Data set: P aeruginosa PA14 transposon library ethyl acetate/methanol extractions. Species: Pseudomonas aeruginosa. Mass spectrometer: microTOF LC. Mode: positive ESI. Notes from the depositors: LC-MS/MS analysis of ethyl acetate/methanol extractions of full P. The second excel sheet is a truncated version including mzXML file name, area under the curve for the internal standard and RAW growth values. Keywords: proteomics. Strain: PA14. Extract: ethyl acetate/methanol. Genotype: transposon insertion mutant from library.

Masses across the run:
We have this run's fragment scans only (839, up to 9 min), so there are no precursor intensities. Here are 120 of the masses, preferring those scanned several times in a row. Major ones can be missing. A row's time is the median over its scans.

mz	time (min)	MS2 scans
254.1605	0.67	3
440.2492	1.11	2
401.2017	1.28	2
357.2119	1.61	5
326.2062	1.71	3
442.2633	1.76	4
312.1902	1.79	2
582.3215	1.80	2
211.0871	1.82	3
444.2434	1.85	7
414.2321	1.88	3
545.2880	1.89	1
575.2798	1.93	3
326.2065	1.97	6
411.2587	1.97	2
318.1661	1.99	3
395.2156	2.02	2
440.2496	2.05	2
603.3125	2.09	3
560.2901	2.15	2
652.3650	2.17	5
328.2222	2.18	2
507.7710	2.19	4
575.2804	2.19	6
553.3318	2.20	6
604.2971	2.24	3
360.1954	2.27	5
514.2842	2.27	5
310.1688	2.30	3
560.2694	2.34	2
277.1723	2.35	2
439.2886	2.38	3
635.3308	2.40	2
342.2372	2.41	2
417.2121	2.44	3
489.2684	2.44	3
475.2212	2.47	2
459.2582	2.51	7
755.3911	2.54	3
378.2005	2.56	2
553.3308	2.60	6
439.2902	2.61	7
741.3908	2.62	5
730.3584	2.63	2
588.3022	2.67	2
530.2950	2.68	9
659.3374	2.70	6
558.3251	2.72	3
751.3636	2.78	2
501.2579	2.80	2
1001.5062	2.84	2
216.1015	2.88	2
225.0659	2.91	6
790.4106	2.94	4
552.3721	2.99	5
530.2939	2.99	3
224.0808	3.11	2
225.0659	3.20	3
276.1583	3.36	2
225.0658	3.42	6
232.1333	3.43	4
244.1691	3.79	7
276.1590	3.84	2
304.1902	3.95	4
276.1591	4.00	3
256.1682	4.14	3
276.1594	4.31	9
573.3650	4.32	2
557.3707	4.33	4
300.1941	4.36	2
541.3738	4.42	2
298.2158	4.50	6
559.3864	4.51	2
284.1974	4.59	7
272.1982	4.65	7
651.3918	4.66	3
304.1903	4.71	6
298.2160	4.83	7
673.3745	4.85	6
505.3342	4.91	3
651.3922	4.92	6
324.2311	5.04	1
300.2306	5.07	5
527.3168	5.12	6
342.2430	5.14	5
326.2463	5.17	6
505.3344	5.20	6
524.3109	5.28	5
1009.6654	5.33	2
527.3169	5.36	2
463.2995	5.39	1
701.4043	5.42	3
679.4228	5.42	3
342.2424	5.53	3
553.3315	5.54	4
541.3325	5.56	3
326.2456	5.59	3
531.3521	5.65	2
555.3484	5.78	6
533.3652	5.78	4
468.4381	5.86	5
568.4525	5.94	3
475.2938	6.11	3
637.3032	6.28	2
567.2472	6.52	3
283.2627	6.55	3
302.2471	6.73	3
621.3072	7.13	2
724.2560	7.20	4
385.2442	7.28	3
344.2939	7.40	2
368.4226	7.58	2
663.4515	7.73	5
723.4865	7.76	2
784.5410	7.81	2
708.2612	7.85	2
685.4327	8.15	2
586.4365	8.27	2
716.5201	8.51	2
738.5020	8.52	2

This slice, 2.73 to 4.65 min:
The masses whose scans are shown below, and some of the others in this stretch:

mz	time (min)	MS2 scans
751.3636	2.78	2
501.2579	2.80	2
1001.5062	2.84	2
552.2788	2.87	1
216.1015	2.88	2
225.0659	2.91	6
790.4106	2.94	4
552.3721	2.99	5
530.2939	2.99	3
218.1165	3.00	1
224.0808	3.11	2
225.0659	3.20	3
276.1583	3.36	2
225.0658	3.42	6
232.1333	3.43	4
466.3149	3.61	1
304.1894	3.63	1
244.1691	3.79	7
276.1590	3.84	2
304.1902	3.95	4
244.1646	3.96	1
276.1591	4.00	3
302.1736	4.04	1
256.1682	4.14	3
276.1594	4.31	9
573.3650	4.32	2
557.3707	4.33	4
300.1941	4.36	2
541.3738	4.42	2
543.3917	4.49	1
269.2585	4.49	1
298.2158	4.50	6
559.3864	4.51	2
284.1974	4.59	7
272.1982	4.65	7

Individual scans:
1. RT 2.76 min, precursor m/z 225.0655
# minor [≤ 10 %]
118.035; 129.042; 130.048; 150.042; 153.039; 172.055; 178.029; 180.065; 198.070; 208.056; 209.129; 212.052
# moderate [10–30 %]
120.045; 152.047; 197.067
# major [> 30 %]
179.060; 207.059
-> [M+H]+ of C13H8N2O2, probably phenazine-1-carboxylic acid, O=C(O)c1cccc2nc3ccccc3nc12. A better scan would help confirm this. Estimated probability 0.70.
Structure candidates for C13H8N2O2 [M+H]+, most likely first: phenazine-1-carboxylic acid, O=C(O)c1cccc2nc3ccccc3nc12 70%; other 30%

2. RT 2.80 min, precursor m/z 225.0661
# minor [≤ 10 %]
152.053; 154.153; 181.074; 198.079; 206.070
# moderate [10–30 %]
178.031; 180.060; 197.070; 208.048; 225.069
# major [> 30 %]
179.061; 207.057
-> Best structure, with high confidence: phenazine-1-carboxylic acid, O=C(O)c1cccc2nc3ccccc3nc12 (C13H8N2O2, [M+H]+). Estimated probability 0.92. Likely class: Diazanaphthalenes.
Structure candidates for C13H8N2O2 [M+H]+, most likely first: phenazine-1-carboxylic acid, O=C(O)c1cccc2nc3ccccc3nc12 92%; other 8%

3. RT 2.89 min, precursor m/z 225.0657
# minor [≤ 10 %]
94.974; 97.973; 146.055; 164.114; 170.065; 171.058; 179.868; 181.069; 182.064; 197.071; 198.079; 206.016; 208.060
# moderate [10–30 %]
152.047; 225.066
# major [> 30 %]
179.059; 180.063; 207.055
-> [M+H]+ of C13H8N2O2, probably phenazine-1-carboxylic acid, O=C(O)c1cccc2nc3ccccc3nc12. A better scan would help confirm this. Estimated probability 0.73.
Structure candidates for C13H8N2O2 [M+H]+, most likely first: phenazine-1-carboxylic acid, O=C(O)c1cccc2nc3ccccc3nc12 73%; other 27%

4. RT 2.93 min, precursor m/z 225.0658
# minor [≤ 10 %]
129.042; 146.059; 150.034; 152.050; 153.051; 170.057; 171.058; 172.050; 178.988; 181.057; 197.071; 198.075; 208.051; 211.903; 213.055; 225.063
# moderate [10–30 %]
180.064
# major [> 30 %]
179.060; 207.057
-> Best structure, with high confidence: phenazine-1-carboxylic acid, O=C(O)c1cccc2nc3ccccc3nc12 (C13H8N2O2, [M+H]+). Estimated probability 0.92.
Structure candidates for C13H8N2O2 [M+H]+, most likely first: phenazine-1-carboxylic acid, O=C(O)c1cccc2nc3ccccc3nc12 92%; other 8%

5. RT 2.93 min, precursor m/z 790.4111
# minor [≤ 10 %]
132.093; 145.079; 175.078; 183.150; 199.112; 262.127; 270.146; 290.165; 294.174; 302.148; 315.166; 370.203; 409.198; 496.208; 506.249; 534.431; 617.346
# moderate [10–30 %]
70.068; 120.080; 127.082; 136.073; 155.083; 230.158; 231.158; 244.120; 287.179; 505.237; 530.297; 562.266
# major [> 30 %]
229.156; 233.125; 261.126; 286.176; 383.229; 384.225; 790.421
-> Tentatively CCC(C)C(NC(=O)C1CCCN1C(=O)CNC(=O)C1CCCN1C(=O)C(Cc1ccccc1)NC(=O)C1CCCN1C(=O)C(N)Cc1ccc(O)cc1)C(=O)O or a related isomer (C41H55N7O9, [M+H]+). Estimated probability 0.64.

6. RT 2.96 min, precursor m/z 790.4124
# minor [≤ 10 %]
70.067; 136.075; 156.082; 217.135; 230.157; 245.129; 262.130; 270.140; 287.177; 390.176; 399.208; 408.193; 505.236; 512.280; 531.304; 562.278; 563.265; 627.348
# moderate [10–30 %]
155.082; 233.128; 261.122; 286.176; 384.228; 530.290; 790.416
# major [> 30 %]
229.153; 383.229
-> Likely CCC(C)C(NC(=O)C1CCCN1C(=O)CNC(=O)C1CCCN1C(=O)C(Cc1ccccc1)NC(=O)C1CCCN1C(=O)C(N)Cc1ccc(O)cc1)C(=O)O or a close isomer (C41H55N7O9, [M+H]+). Estimated probability 0.72.

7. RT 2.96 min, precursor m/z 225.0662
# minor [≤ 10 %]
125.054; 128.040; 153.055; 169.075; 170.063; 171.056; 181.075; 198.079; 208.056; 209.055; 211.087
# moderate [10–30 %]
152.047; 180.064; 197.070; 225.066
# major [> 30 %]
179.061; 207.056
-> Best structure, with high confidence: phenazine-1-carboxylic acid, O=C(O)c1cccc2nc3ccccc3nc12 (C13H8N2O2, [M+H]+). Estimated probability 0.96. Likely class: Diazanaphthalenes.
Structure candidates for C13H8N2O2 [M+H]+, most likely first: phenazine-1-carboxylic acid, O=C(O)c1cccc2nc3ccccc3nc12 96%; other 4%

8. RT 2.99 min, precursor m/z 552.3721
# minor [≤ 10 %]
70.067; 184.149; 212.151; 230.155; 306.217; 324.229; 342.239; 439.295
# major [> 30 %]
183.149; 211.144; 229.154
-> Likely formula C28H49N5O6 ([M+H]+, ion C28H50N5O6+). Estimated probability 0.96. Likely class: Carboxylic acids and derivatives.
Structure candidates for C28H49N5O6 [M+H]+, most likely first: CC(C)CC(N)C(=O)N1CCCC1C(=O)NC(CC(C)C)C(=O)N1CCCC1C(=O)NC(CC(C)C)C(=O)O 33%; CCC(C)C(N)C(=O)N1CCCC1C(=O)NC(C(=O)N1CCCC1C(=O)NC(C(=O)O)C(C)CC)C(C)CC (in silico) 10%; other 57%

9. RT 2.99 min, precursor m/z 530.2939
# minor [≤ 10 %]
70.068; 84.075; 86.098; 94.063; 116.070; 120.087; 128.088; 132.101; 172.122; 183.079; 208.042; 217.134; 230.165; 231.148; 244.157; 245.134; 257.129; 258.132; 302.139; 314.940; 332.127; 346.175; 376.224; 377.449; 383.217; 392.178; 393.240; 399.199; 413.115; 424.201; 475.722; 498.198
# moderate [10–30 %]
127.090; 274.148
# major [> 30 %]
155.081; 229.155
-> Tentatively CCC(C)C(NC(=O)C1CCCN1C(=O)CNC(=O)C1CCCN1C(=O)C(N)Cc1ccccc1)C(=O)O or a related isomer (C27H39N5O6, [M+H]+). Estimated probability 0.51. Likely class: Polypeptides. A better scan would help confirm this.
Structure candidates for C27H39N5O6 [M+H]+, most likely first: CCC(C)C(NC(=O)C1CCCN1C(=O)CNC(=O)C1CCCN1C(=O)C(N)Cc1ccccc1)C(=O)O 29%; CC(C)CC(NC(=O)C1CCCN1C(=O)CNC(=O)C1CCCN1C(=O)C(N)Cc1ccccc1)C(=O)O (in silico) 7%; CCC(C)C(NC(=O)C1CCCN1C(=O)C(Cc1ccccc1)NC(=O)C1CCCN1C(=O)CN)C(=O)O 3%; other 61%

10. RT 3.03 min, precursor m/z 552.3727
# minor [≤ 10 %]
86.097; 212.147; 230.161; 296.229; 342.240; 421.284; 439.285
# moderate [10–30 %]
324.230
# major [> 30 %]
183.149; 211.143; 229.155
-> Likely formula C28H49N5O6 ([M+H]+, ion C28H50N5O6+). Estimated probability 0.96. Likely class: Carboxylic acids and derivatives.
Structure candidates for C28H49N5O6 [M+H]+, most likely first: CC(C)CC(N)C(=O)N1CCCC1C(=O)NC(CC(C)C)C(=O)N1CCCC1C(=O)NC(CC(C)C)C(=O)O 33%; CCC(C)C(N)C(=O)N1CCCC1C(=O)NC(C(=O)N1CCCC1C(=O)NC(C(=O)O)C(C)CC)C(C)CC (in silico) 10%; other 57%

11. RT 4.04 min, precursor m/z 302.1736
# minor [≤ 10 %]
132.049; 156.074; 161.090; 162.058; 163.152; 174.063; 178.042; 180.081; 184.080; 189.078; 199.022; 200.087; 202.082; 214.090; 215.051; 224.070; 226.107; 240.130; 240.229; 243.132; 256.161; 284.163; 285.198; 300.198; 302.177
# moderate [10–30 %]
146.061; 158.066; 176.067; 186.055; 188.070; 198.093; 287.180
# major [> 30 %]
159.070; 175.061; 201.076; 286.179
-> Ion formula probably C18H24NO3+. A better scan would help confirm this. Estimated probability 0.72.

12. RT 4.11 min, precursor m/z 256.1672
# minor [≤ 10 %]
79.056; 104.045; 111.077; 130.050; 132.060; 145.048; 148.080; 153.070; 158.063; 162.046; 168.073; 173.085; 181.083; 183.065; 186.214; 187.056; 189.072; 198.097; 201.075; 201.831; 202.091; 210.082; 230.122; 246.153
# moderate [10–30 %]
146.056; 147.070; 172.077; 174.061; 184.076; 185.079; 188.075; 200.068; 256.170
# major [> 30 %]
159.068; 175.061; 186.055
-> Ion formula probably C17H22NO+. Some main peaks are unassigned, so the spectrum may be mixed.

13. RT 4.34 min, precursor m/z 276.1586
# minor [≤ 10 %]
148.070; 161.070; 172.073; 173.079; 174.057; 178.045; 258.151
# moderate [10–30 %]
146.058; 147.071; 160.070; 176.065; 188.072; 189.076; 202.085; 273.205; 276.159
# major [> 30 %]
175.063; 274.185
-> Likely formula C16H21NO3 ([M+H]+, ion C16H22NO3+).

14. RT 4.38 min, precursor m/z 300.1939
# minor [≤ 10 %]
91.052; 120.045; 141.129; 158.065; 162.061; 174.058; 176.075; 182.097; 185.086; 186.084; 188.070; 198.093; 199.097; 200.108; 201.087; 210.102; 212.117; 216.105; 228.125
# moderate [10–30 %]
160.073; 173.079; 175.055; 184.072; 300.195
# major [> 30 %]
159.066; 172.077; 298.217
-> Likely formula C19H25NO2 ([M+H]+, ion C19H26NO2+). Some main peaks are unassigned, so the spectrum may be mixed.

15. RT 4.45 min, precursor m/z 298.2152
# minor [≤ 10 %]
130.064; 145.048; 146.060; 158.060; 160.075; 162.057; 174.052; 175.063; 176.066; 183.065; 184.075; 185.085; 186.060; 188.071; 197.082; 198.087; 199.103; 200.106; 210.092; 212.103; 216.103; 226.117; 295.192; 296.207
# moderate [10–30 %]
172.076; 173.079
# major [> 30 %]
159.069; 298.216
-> Ion formula probably C20H28NO+. A better scan would help confirm this. Estimated probability 0.59.

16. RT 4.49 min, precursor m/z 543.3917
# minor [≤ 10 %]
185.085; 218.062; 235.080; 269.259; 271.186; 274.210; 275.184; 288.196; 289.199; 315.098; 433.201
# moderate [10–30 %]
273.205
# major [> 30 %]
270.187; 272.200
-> Ion formula probably C36H51N2O2+. Estimated probability 0.76.

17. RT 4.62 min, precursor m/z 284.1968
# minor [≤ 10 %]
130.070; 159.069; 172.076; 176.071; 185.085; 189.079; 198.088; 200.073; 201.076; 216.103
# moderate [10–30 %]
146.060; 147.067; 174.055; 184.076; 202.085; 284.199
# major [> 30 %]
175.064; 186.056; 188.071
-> Probably not a sample metabolite as such: calcium adduct ion, CaC13H30N3O+. Estimated probability 0.91.

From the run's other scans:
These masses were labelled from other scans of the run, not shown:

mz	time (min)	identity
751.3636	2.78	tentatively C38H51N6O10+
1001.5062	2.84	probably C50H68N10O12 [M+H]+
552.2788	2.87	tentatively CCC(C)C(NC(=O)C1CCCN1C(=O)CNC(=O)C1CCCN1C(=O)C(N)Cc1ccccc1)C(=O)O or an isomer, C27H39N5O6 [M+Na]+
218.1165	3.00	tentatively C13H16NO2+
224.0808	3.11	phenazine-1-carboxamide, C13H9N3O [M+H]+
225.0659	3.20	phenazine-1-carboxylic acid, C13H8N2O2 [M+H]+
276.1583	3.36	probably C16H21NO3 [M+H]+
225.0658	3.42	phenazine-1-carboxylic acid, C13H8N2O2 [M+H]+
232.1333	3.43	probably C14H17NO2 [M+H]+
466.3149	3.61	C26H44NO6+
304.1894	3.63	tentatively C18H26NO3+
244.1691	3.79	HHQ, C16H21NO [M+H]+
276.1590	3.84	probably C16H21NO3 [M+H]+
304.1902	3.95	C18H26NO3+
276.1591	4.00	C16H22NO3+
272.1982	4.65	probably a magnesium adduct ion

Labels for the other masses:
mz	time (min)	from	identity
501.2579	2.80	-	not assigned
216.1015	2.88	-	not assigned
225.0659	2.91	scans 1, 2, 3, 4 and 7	likely phenazine-1-carboxylic acid, C13H8N2O2 [M+H]+
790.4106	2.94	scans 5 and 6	likely CCC(C)C(NC(=O)C1CCCN1C(=O)CNC(=O)C1CCCN1C(=O)C(Cc1ccccc1)NC(=O)C1CCCN1C(=O)C(N)Cc1ccc(O)cc1)C(=O)O or an isomer, C41H55N7O9 [M+H]+
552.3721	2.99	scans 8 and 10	probably C28H49N5O6 [M+H]+
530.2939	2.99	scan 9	tentatively CCC(C)C(NC(=O)C1CCCN1C(=O)CNC(=O)C1CCCN1C(=O)C(N)Cc1ccccc1)C(=O)O or an isomer, C27H39N5O6 [M+H]+
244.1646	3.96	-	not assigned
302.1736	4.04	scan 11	tentatively C18H24NO3+
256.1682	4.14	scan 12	tentatively C17H22NO+ (the spectrum may be mixed)
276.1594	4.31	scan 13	probably C16H21NO3 [M+H]+
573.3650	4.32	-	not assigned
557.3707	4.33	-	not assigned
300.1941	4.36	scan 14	probably C19H25NO2 [M+H]+ (the spectrum may be mixed)
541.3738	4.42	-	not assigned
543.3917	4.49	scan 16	tentatively C36H51N2O2+
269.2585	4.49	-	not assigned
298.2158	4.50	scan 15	tentatively C20H28NO+
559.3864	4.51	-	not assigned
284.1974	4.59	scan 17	probably a calcium adduct ion